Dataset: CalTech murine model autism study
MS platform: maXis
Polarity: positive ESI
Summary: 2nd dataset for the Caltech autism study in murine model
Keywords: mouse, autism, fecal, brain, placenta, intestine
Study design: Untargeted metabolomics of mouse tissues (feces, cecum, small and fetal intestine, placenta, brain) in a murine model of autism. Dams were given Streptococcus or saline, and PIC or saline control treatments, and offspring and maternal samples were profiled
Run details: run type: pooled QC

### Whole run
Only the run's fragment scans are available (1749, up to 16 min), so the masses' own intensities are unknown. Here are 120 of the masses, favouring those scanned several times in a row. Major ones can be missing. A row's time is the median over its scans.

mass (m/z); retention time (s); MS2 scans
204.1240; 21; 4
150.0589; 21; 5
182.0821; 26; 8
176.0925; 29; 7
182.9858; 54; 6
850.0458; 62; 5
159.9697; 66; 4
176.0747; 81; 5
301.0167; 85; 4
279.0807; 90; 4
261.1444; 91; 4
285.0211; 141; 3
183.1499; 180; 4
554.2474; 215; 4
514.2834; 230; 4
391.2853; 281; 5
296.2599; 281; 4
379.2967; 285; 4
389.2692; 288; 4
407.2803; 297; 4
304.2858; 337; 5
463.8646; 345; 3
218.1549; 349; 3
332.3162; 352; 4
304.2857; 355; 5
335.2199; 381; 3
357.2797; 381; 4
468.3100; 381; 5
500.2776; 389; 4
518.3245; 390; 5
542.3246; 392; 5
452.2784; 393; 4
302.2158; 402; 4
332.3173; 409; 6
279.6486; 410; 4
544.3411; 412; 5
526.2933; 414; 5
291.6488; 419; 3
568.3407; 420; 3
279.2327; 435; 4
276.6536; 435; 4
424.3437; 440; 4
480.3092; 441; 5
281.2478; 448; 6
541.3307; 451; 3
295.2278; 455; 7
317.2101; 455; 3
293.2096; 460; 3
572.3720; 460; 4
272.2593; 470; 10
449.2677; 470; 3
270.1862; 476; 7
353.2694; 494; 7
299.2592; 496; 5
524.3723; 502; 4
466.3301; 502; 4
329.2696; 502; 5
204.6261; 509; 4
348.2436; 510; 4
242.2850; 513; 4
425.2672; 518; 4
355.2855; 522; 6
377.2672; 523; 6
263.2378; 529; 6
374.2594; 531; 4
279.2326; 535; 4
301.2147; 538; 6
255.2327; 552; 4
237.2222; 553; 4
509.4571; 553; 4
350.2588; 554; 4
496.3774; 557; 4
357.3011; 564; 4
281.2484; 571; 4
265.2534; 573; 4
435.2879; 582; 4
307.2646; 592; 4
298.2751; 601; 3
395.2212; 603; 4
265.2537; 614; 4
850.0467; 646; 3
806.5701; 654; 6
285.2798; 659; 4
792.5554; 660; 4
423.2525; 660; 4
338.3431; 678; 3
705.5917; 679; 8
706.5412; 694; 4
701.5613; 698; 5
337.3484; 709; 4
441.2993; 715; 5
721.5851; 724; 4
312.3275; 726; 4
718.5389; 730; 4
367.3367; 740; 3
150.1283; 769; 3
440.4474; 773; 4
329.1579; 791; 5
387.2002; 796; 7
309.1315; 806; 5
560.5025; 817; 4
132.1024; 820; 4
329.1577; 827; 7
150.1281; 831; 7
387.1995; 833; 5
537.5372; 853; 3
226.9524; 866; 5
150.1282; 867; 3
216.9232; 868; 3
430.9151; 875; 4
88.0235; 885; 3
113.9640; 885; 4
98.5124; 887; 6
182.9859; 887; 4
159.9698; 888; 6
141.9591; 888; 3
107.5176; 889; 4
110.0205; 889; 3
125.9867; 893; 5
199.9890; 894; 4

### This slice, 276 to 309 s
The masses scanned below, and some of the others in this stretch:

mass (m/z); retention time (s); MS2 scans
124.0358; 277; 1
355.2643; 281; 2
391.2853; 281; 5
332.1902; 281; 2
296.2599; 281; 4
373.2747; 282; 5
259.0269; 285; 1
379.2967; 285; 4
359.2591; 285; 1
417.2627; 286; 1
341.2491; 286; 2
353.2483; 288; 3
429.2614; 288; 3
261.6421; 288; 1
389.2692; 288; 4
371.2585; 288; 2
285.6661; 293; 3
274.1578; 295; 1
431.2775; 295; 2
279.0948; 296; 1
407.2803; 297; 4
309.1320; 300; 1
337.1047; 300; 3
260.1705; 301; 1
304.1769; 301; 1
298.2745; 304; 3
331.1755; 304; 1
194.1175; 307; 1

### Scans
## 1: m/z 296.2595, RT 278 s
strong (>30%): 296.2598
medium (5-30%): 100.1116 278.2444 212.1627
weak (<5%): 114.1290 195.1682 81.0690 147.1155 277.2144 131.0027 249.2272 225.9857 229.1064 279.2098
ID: Ion formula C18H34NO2+; adduct and structure open.

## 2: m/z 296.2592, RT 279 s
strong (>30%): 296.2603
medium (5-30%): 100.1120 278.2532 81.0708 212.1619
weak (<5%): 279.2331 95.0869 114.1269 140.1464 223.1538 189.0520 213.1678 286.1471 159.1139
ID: Ion formula C18H34NO2+; adduct and structure open.

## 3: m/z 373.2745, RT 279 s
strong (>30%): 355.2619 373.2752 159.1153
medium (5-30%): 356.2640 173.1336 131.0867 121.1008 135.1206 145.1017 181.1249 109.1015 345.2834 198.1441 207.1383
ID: Ion formula C24H37O3+; adduct and structure open.

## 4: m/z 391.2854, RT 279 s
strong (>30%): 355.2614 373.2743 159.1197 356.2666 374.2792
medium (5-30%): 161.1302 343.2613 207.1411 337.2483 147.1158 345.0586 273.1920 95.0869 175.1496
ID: C24H39O4+; most likely C24H38O4 as [M+H]+. No structure assigned.

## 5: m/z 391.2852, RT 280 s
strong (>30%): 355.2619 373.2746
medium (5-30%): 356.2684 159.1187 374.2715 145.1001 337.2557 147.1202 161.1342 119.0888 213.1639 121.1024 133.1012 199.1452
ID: Ion formula C24H39O4+; adduct and structure open. This scan alone may not settle the call.

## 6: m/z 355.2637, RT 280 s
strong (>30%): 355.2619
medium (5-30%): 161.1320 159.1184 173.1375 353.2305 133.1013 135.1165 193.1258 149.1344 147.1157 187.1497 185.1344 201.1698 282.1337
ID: By mass alone: 135.1165 C10H15+, 133.1013 C10H13+.

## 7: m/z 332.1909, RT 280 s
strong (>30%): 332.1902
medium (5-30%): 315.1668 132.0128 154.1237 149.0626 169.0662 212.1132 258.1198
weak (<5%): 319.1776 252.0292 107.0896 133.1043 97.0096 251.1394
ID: By mass alone: 154.1237 C9H16NO+.

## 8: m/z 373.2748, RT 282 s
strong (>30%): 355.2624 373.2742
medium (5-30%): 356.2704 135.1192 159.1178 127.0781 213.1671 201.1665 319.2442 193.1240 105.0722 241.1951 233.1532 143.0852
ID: Comes out with scan 4, and together they fit one molecule, C24H38O4, as [M+H]+ there and [M+H-H2O]+ here. The ion is then C24H37O3+.

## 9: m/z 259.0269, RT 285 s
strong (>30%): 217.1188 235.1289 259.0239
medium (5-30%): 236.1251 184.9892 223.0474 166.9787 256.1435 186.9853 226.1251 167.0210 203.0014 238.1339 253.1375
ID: Probably not a sample metabolite as such: iron adduct ion, FeC9H15O5+. This scan alone may not settle the call. (p = 0.63)

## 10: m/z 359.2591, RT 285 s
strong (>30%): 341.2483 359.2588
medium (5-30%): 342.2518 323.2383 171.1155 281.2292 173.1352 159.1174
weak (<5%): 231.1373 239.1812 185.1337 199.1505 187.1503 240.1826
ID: C23H35O3+; most likely C23H34O3 as [M+H]+. No structure assigned. This scan alone may not settle the call. (p = 0.73).
Fragment ions:
159.1174: C12H15+
239.1812: C18H23+ loss of C5H12O3
323.2383: C23H31O+ loss of 2 H2O
341.2483: C23H33O2+ loss of H2O
359.2588: C23H35O3+ (precursor)

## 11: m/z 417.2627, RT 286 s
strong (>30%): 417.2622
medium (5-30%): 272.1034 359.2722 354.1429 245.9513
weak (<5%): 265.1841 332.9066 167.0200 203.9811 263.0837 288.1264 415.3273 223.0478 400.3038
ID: Ion formula probably C23H38NaO5+. Another ion of the same compound would help confirm this.

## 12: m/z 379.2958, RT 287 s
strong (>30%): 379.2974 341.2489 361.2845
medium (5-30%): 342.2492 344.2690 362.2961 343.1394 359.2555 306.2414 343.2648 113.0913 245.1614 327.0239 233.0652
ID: Ion formula probably C22H39N2O3+. This scan alone may not settle the call.

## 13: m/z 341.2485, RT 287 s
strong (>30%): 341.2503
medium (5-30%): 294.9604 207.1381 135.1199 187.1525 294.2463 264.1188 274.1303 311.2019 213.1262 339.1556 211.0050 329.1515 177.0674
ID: Ion formula C23H33O2+; adduct and structure open. This scan alone may not settle the call.

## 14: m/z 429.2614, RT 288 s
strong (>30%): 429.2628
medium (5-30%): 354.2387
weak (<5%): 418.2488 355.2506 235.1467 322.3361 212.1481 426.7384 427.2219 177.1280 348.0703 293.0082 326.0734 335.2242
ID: Ion formula C24H38NaO5+; adduct and structure open. Another ion of the same compound would help confirm this.

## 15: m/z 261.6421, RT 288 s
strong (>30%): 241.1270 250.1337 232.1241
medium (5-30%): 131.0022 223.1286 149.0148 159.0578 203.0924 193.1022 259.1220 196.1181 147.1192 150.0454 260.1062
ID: Not annotated.

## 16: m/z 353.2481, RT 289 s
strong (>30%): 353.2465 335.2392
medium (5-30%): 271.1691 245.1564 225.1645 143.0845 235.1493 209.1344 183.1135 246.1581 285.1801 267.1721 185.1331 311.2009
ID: Ion formula C24H33O2+; adduct and structure open. May be an in-source fragment.

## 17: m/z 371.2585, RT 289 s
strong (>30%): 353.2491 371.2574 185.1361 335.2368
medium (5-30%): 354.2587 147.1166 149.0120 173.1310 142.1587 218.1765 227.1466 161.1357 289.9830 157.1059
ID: Ion formula C24H35O3+; adduct and structure open. Much of the strong signal is not assigned to this ion.

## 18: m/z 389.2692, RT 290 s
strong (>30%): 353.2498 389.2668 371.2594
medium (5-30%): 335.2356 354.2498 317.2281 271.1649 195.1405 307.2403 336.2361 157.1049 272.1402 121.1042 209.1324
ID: Mass differences fit H2O to 371.2594. Tentative formulas, best first: C24H37O4+ 0.91. Under C24H37O4+: assigned ions: 371.2594 C24H35O3+, 353.2498 C24H33O2+, 317.2281 C24H29+, 209.1324 C16H17+.

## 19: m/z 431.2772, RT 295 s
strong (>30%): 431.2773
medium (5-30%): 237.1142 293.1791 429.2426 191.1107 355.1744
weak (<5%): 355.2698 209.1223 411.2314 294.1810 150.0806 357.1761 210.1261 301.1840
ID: Ion formula C24H40NaO5+; adduct and structure open. This scan alone may not settle the call.

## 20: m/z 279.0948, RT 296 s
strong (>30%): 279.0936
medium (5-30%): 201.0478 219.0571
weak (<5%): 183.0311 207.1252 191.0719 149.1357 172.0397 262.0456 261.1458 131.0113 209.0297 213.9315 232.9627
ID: [M+H]+ of C18H15OP; best candidate, uncertain: Triphenylphosphine oxide, O=P(c1ccccc1)(c1ccccc1)c1ccccc1.

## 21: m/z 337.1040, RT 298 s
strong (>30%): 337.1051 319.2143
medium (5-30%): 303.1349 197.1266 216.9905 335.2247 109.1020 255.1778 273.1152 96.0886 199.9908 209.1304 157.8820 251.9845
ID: By mass alone: 109.1020 C8H13+.

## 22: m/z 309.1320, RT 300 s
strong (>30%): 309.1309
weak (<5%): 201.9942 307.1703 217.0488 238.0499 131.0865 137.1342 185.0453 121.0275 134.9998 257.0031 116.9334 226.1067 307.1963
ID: Ion formula probably C14H22NaO6+. Another ion of the same compound would help confirm this.

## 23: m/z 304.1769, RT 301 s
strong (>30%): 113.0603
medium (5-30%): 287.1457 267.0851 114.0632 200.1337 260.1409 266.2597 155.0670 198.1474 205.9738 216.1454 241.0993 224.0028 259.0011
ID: C14H26NO6+; most likely C14H22O6 as [M+NH4]+. No structure assigned. This scan alone may not settle the call. (p = 0.79).
Fragment ions:
113.0603: C6H9O2+ loss of C8H17NO4
Chance of each structure for C14H22O6 [M+NH4]+:
0.36 C=C(C)C(=O)OCCOCCOCCOC(=O)C(=C)C
0.03 CC=CC(=O)OCCOCCOCCOC(=O)C=CC
0.61 other

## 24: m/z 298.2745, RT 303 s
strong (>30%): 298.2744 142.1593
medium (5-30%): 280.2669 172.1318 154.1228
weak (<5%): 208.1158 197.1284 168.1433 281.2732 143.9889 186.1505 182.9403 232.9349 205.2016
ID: Ion formula C18H36NO2+; adduct and structure open.

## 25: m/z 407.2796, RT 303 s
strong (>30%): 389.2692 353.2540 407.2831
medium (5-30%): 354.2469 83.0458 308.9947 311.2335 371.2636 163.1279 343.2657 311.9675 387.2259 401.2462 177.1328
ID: C24H39O5+; most likely C24H38O5 as [M+H]+. No structure assigned. Much of the strong signal is not assigned to this ion.

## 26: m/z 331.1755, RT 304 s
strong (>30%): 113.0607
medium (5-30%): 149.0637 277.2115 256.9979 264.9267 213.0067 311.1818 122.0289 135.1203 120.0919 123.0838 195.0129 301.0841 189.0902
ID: Ion formula probably C16H27O7+. (p = 0.51).
Fragment ions:
113.0607: C6H9O2+
Chance of each structure for C16H26O7 [M+H]+:
0.39 Tetraethylene glycol dimethacrylate, C=C(C)C(=O)OCCOCCOCCOCCOC(=O)C(=C)C
0.61 other

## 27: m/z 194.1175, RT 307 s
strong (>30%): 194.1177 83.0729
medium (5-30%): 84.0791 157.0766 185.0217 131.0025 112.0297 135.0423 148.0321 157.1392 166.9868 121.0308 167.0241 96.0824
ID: Ion formula probably C11H16NO2+. This scan alone may not settle the call.

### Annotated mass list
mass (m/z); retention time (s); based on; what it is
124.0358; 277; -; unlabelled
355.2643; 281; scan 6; unlabelled
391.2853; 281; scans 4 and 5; probably C24H38O4 [M+H]+
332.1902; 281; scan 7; unlabelled
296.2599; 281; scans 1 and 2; probably C18H34NO2+
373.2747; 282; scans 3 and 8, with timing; probably [M+H-H2O]+ of the molecule that gives 391.2853 (C24H38O4)
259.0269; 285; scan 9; probably an iron adduct ion
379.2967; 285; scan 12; tentatively C22H39N2O3+
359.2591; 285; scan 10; probably C23H34O3 [M+H]+
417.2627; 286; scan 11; tentatively C23H38NaO5+
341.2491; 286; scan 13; probably C23H33O2+
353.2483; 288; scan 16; probably C24H33O2+
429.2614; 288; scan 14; probably C24H38NaO5+
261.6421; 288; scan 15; unlabelled
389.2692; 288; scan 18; unlabelled
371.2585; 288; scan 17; probably C24H35O3+ (the spectrum may be mixed)
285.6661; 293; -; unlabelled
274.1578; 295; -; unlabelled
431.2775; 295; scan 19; probably C24H40NaO5+
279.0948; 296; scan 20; tentatively Triphenylphosphine oxide, C18H15OP [M+H]+, usually a lab contaminant
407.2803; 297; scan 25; probably C24H38O5 [M+H]+ (the spectrum may be mixed)
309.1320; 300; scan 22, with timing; probably [M+Na]+ of the molecule that gives 304.1769 (C14H22O6)
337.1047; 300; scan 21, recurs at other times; unlabelled (perhaps background, or a peak's tail)
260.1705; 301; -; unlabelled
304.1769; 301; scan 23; probably C14H22O6 [M+NH4]+
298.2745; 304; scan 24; probably C18H36NO2+
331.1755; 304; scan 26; tentatively C16H27O7+
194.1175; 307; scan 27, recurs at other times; tentatively C11H16NO2+ (perhaps background, or a peak's tail)

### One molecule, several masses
- At 281 s, 2 masses probably come from one molecule, C24H38O4: 391.2853 [M+H]+ and 373.2747 [M+H-H2O]+.
- At 301 s, 2 masses probably come from one molecule, C14H22O6: 304.1769 [M+NH4]+ and 309.1320 [M+Na]+.